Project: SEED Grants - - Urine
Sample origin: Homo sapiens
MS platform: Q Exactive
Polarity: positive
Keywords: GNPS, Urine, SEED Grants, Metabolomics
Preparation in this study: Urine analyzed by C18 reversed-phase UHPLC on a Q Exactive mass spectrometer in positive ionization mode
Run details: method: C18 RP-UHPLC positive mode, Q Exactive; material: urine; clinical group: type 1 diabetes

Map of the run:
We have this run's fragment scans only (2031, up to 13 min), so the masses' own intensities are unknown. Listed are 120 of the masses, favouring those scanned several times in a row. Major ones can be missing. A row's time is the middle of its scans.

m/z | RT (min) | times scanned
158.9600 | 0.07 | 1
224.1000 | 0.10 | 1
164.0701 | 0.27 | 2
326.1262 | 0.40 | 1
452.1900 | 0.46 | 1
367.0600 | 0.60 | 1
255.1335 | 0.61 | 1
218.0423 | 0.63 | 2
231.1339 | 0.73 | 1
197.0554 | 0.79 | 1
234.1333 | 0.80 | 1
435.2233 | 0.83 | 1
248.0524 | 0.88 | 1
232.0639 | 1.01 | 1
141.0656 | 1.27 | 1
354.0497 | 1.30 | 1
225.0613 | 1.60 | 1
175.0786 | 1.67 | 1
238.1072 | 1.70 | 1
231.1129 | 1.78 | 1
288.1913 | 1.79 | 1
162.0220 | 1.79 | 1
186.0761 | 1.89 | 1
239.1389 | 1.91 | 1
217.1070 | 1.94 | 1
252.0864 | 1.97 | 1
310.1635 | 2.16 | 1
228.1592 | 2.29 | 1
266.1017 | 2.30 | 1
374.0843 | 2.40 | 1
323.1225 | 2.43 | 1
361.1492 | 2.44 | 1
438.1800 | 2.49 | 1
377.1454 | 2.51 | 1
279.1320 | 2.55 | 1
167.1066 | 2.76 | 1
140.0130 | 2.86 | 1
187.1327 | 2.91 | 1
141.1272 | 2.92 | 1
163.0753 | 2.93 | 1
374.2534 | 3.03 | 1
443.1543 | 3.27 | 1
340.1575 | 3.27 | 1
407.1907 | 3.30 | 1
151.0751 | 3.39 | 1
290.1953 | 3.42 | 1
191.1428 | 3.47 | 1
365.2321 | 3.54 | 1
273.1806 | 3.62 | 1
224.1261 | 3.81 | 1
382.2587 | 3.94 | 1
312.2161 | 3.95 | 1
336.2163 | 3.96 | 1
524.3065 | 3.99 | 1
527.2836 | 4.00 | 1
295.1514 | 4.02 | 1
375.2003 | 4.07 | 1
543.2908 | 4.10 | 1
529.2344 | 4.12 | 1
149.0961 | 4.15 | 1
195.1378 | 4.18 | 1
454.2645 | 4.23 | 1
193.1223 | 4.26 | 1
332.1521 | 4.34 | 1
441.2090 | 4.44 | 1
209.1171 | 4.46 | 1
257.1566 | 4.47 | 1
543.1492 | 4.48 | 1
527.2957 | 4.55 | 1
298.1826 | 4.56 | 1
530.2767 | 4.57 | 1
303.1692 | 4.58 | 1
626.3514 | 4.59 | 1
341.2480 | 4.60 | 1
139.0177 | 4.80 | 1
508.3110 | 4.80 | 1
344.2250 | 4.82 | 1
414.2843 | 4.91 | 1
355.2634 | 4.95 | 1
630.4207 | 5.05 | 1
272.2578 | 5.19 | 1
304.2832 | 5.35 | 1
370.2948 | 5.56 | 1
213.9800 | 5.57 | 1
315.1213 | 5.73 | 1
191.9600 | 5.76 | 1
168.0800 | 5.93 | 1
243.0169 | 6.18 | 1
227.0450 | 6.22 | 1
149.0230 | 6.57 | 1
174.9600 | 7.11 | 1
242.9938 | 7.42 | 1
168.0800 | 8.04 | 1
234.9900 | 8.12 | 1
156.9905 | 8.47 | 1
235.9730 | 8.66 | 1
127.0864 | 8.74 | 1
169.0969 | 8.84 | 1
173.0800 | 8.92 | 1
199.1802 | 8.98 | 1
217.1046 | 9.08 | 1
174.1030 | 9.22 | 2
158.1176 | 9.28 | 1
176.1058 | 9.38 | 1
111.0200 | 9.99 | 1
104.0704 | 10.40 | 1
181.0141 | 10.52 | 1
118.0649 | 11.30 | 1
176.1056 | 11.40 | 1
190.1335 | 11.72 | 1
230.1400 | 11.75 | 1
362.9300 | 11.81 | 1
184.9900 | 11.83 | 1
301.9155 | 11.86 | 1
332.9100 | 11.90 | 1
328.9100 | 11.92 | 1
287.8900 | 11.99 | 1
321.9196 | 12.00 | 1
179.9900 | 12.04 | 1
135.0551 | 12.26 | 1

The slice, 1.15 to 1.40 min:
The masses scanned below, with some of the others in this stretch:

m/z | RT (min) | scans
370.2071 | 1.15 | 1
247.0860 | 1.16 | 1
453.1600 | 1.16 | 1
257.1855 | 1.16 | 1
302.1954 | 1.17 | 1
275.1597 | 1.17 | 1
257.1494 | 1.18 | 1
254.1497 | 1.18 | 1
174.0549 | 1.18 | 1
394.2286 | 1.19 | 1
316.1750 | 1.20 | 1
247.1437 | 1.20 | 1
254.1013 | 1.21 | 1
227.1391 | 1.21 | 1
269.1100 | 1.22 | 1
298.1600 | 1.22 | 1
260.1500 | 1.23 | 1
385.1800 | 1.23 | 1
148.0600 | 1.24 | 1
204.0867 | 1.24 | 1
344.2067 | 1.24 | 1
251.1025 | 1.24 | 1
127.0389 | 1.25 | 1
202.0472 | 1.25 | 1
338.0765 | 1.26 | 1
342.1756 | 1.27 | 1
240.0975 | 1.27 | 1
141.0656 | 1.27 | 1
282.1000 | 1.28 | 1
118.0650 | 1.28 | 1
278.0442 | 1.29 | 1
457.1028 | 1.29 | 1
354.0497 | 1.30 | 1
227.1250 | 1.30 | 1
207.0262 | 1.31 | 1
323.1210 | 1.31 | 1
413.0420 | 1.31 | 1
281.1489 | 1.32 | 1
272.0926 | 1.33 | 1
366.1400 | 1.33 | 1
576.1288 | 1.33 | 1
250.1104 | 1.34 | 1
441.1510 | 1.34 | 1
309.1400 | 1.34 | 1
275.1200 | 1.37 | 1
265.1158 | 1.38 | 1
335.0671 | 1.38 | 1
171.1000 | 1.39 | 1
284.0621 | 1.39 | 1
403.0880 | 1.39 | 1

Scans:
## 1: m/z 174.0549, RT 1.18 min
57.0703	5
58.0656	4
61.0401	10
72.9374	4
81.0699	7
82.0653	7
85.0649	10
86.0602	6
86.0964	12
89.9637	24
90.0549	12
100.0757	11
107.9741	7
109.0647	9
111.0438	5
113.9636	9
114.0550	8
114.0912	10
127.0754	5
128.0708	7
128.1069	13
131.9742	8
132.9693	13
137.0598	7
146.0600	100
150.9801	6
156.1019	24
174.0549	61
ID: Ion C10H8NO2+, likely [M+H]+ of C10H7NO2; structure open.

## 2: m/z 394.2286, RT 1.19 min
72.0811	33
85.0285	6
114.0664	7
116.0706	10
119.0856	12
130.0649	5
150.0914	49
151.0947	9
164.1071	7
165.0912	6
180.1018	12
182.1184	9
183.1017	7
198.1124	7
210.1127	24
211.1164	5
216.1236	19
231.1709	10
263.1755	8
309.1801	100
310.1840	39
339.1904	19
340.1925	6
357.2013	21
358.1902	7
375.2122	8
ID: Small ions: 165.0912 C10H13O2+, 164.1071 C10H14NO+, 150.0914 C9H12NO+, 130.0649 C9H8N+, 119.0856 C9H11+, 116.0706 C5H10NO2+, 114.0664 C4H8N3O+, 85.0285 C4H5O2+, 72.0811 C4H10N+. Tentative formulas, best first: C15H32N5O7+ 0.12.

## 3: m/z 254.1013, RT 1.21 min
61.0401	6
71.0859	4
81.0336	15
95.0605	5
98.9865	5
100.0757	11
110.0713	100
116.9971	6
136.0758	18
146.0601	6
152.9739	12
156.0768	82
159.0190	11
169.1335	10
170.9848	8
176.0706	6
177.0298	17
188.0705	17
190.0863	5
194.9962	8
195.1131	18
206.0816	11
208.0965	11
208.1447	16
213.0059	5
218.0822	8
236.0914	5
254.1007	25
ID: Losses from the precursor: CH2O2 to 208.0965. Small ions: 136.0758 C8H10NO+, 110.0713 C5H8N3+, 100.0757 C5H10NO+, 95.0605 C5H7N2+, 81.0336 C5H5O+. Possible markers: 136.0758 (tyrosine immonium), 110.0713 (histidine immonium).

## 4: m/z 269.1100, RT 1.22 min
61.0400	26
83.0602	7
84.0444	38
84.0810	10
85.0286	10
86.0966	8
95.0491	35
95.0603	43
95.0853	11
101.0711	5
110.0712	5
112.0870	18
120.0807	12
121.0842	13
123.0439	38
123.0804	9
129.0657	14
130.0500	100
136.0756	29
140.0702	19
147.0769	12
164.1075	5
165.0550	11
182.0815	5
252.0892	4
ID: Small ions: 147.0769 C5H11N2O3+, 140.0702 C7H10NO2+, 130.0500 C5H8NO3+, 129.0657 C5H9N2O2+, 95.0603 C5H7N2+, 95.0491 C6H7O+, 86.0966 C5H12N+, 85.0286 C4H5O2+, 84.0810 C5H10N+, 84.0444 C4H6NO+, 83.0602 C4H7N2+. Possible markers: 84.0444 (glutamate or glutamine fragment).

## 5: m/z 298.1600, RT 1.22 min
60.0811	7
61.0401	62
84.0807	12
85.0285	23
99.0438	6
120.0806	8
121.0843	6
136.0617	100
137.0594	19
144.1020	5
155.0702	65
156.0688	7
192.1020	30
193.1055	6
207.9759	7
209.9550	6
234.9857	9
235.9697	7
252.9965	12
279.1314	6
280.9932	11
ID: Small ions: 144.1020 C7H14NO2+, 120.0806 C8H10N+, 99.0438 C5H7O2+, 85.0285 C4H5O2+, 84.0807 C5H10N+, 60.0811 C3H10N+. Possible markers: 85.0285 (the acylcarnitine marker).

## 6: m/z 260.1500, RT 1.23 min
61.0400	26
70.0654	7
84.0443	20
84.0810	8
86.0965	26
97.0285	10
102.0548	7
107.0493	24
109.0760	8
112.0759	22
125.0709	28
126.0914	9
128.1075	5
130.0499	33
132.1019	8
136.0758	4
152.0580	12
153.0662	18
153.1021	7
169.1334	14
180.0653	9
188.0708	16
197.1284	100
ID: Tentative composition C12H22NO5+. This scan alone may not settle the call. Some main peaks are unassigned, so the spectrum may be mixed.

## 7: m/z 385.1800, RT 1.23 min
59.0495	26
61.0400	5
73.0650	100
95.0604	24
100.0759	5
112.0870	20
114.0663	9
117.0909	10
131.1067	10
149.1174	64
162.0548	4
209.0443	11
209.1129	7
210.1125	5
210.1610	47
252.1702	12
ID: Small ions: 149.1174 C7H17O3+, 131.1067 C7H15O2+, 117.0909 C6H13O2+, 114.0663 C4H8N3O+, 112.0870 C5H10N3+, 95.0604 C5H7N2+, 73.0650 C4H9O+, 59.0495 C3H7O+.

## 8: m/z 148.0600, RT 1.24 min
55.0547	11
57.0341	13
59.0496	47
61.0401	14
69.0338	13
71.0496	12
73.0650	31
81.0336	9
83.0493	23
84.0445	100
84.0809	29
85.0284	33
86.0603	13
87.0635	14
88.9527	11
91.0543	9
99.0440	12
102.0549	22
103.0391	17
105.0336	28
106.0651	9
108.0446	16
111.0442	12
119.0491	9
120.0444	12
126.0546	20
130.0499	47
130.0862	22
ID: Tentatively glutamic acid, NC(CCC(=O)O)C(=O)O (C5H9NO4, [M+H]+). Confidence 0.63.
Chance of each structure for C5H9NO4 [M+H]+: glutamic acid, NC(CCC(=O)O)C(=O)O 0.63; none of these 0.37
Assigned peaks: 55.0547: C4H7+ loss of CH3NO4; 57.0341: C3H5O+ loss of C2H5NO3; 59.0496: C3H7O+ loss of C2H3NO3; 69.0338: C4H5O+ loss of CH5NO3; 71.0496: C4H7O+ loss of CH3NO3; 73.0650: C4H9O+ loss of CHNO3; 84.0445: C4H6NO+ loss of CH2O2 + H2O; 85.0284: C4H5O2+ loss of CH5NO2; 86.0603: C4H8NO+ loss of CH2O3; 102.0549: C4H8NO2+ loss of CH2O2; 103.0391: C4H7O3+ loss of CH3NO; 130.0499: C5H8NO3+ loss of H2O

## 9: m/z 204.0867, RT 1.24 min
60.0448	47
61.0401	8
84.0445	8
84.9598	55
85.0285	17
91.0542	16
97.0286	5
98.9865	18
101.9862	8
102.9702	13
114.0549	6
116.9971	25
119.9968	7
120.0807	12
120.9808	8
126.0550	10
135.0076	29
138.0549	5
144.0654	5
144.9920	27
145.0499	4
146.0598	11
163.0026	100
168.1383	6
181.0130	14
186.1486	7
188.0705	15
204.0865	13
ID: Tentative composition C8H14NO5+. Some main peaks are unassigned, so the spectrum may be mixed.

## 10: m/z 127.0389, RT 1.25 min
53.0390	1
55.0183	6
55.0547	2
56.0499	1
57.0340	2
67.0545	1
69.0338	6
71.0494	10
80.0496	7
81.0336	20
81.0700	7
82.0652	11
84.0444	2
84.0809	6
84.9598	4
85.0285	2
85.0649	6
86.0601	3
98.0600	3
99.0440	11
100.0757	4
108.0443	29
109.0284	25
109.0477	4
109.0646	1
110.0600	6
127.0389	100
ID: Losses from the precursor: H2O to 109.0284, CO to 99.0440, CH2O2 to 81.0336. Small ions: 109.0284 C6H5O2+, 99.0440 C5H7O2+, 85.0285 C4H5O2+, 81.0336 C5H5O+, 71.0494 C4H7O+, 69.0338 C4H5O+, 57.0340 C3H5O+, 55.0547 C4H7+, 55.0183 C3H3O+.

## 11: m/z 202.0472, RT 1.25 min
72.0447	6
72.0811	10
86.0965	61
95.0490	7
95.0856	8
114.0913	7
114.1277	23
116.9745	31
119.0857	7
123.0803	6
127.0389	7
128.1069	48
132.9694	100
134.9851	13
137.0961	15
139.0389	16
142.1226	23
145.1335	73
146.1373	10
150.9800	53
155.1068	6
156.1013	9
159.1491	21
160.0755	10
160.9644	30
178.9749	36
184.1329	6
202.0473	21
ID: Composition C9H9NNaO3+; not identified further. This ion alone may not settle the call. Some main peaks are unassigned, so the spectrum may be mixed.

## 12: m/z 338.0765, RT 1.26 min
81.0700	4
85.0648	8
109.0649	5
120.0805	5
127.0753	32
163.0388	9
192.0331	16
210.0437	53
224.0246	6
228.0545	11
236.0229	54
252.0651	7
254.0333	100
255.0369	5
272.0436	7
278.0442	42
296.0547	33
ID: Small ions: 127.0753 C7H11O2+, 120.0805 C8H10N+, 109.0649 C7H9O+, 85.0648 C5H9O+.

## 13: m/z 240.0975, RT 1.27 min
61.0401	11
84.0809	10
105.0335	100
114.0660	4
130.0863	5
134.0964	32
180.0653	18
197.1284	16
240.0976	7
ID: Composition C10H14N3O4+; not identified further. This scan alone may not settle the call. Confidence 0.96.
Assigned peaks: 84.0809: C5H10N+ loss of C5H4N2O4; 105.0335: C7H5O+ loss of C3H9N3O3; 114.0660: C4H8N3O+ loss of C6H6O3; 130.0863: C6H12NO2+ loss of C4H2N2O2; 134.0964: C9H12N+ loss of CH2N2O4; 180.0653: C9H10NO3+ loss of CH4N2O; 240.0976: precursor

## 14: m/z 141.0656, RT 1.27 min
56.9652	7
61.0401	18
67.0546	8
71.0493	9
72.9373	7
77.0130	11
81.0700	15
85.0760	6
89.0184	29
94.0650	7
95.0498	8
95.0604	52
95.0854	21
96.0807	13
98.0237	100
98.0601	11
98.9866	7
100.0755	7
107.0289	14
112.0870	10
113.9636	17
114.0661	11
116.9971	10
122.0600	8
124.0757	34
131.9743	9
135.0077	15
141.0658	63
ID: Ion C6H9N2O2+, likely [M+H]+ of C6H8N2O2; structure open. Confidence 0.89.
Assigned peaks: 67.0546: C5H7+ loss of CH2N2O2; 71.0493: C4H7O+ loss of C2H2N2O; 77.0130: C4HN2+; 85.0760: C4H9N2+ loss of C2O2; 95.0604: C5H7N2+ loss of CH2O2; 98.0237: C4H4NO2+ loss of C2H5N; 98.0601: C5H8NO+ loss of HNCO; 141.0658: precursor

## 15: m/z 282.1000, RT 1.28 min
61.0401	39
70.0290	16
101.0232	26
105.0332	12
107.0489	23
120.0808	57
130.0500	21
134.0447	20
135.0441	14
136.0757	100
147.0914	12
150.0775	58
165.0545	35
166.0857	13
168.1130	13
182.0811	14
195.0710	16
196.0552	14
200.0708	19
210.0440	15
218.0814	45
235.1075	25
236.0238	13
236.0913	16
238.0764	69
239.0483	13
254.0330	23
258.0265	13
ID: Small ions: 168.1130 C8H14N3O+, 150.0775 C6H8N5+, 147.0914 C9H11N2+, 136.0757 C8H10NO+, 130.0500 C5H8NO3+, 120.0808 C8H10N+, 107.0489 C7H7O+, 101.0232 C4H5O3+, 70.0290 C3H4NO+. Possible markers: 136.0757 (tyrosine immonium), 120.0808 (phenylalanine immonium).

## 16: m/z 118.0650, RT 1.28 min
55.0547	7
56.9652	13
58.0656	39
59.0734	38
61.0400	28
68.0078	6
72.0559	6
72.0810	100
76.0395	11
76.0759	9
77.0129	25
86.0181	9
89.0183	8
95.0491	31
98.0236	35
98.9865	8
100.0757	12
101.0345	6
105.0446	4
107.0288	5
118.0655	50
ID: Tentative composition C8H8N+.

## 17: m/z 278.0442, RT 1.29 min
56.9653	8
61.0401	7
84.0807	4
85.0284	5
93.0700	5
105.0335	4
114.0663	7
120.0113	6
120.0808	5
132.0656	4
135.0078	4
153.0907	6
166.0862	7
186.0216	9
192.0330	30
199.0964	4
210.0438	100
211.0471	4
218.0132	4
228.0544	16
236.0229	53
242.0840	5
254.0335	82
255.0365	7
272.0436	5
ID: Small ions: 120.0808 C8H10N+, 114.0663 C4H8N3O+, 85.0284 C4H5O2+.

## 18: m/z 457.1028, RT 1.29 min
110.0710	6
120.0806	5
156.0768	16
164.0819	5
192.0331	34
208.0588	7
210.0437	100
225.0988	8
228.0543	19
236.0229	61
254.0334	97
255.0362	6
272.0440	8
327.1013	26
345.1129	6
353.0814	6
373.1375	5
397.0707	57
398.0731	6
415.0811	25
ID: Small ions: 156.0768 C6H10N3O2+, 110.0710 C5H8N3+.

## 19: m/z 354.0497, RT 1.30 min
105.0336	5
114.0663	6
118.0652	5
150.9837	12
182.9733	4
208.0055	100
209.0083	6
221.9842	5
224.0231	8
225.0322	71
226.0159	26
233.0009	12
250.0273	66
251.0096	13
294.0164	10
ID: Small ions: 114.0663 C4H8N3O+. Tentative formulas, best first: C12H12N5O6S+ 0.41.

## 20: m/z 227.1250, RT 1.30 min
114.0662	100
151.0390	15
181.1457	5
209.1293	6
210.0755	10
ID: The ion at 114.0662 would be the monomer if this is a proton-bound dimer. Small ions: 114.0662 C4H8N3O+. Tentative formulas, best first: C8H15N6O2+ 0.11.

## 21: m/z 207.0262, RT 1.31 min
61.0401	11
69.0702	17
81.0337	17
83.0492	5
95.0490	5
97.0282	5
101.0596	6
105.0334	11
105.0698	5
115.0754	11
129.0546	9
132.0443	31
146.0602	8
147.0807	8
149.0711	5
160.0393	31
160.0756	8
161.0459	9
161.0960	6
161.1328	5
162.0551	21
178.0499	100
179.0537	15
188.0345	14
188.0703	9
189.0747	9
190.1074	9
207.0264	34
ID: Tentative composition C8H8NaO5+. This ion alone may not settle the call. Some main peaks are unassigned, so the spectrum may be mixed.

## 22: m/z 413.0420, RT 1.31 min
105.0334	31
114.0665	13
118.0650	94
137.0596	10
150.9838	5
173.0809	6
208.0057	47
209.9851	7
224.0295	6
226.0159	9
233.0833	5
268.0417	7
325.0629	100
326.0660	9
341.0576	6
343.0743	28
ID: Probably not a sample metabolite as such: iron adduct ion, FeC18H17N2O6+. Confidence 0.65.

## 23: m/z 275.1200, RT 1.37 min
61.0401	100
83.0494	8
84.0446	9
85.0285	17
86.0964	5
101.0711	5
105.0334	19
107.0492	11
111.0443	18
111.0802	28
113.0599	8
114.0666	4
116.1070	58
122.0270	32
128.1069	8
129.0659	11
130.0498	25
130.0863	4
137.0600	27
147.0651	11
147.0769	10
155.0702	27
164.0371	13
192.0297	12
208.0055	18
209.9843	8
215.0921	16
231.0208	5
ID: Small ions: 147.0769 C5H11N2O3+, 147.0651 C6H11O4+, 116.1070 C6H14NO+, 111.0802 C7H11O+, 107.0492 C7H7O+, 101.0711 C4H9N2O+, 86.0964 C5H12N+, 84.0446 C4H6NO+, 83.0494 C5H7O+.

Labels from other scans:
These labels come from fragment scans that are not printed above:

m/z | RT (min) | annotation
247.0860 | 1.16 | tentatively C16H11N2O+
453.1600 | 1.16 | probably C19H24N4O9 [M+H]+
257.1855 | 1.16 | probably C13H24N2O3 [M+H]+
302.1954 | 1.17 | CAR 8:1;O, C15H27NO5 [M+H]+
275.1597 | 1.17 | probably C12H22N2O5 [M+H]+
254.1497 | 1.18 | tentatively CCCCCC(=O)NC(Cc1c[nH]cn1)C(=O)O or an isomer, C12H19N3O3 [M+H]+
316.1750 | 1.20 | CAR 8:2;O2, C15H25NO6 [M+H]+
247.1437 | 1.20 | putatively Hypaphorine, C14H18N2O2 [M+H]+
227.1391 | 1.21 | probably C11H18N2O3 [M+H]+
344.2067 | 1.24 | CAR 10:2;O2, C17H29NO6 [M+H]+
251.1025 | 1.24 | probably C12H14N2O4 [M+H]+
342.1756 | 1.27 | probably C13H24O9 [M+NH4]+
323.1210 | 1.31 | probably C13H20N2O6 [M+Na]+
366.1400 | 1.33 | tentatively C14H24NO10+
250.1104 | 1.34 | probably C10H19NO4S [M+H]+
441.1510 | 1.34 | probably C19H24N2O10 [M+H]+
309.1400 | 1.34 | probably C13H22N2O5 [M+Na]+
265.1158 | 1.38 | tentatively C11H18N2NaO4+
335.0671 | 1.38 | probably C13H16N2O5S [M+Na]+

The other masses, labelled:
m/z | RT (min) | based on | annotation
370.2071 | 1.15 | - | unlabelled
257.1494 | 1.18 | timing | probably [M+H-H2O]+ of the molecule that gives 275.1597 (C12H22N2O5)
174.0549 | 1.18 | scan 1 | probably C10H7NO2 [M+H]+
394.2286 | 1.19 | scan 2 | unlabelled
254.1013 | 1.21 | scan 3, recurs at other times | unlabelled (perhaps background, or a peak's tail)
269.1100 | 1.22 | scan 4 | unlabelled
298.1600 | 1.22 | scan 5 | unlabelled
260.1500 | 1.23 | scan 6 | tentatively C12H22NO5+ (the spectrum may be mixed)
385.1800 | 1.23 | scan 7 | unlabelled
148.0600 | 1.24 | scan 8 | tentatively glutamic acid, C5H9NO4 [M+H]+
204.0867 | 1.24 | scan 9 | tentatively C8H14NO5+ (the spectrum may be mixed)
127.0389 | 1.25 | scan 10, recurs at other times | unlabelled (perhaps background, or a peak's tail)
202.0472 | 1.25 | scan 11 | probably C9H9NNaO3+ (the spectrum may be mixed)
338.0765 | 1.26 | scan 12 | unlabelled
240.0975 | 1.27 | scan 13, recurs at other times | probably C10H14N3O4+ (perhaps background, or a peak's tail)
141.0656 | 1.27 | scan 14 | probably C6H8N2O2 [M+H]+
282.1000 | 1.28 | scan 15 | unlabelled
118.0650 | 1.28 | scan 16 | tentatively C8H8N+
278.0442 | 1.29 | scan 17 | unlabelled
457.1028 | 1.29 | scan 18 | unlabelled
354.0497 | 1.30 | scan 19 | unlabelled
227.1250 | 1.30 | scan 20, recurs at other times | unlabelled (perhaps background, or a peak's tail)
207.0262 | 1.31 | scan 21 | tentatively C8H8NaO5+ (the spectrum may be mixed)
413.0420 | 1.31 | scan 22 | probably an iron adduct ion
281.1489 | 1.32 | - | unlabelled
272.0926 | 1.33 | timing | probably [M+Na]+ of the molecule that gives 250.1104 (C10H19NO4S)
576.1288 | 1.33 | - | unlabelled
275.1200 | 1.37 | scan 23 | unlabelled
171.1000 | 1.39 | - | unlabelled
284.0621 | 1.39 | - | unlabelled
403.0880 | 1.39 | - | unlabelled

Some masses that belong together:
- At 1.17 min, 2 masses probably come from one molecule, C12H22N2O5: 275.1597 [M+H]+ and 257.1494 [M+H-H2O]+.
- At 1.34 min, 2 masses probably come from one molecule, C10H19NO4S: 250.1104 [M+H]+ and 272.0926 [M+Na]+.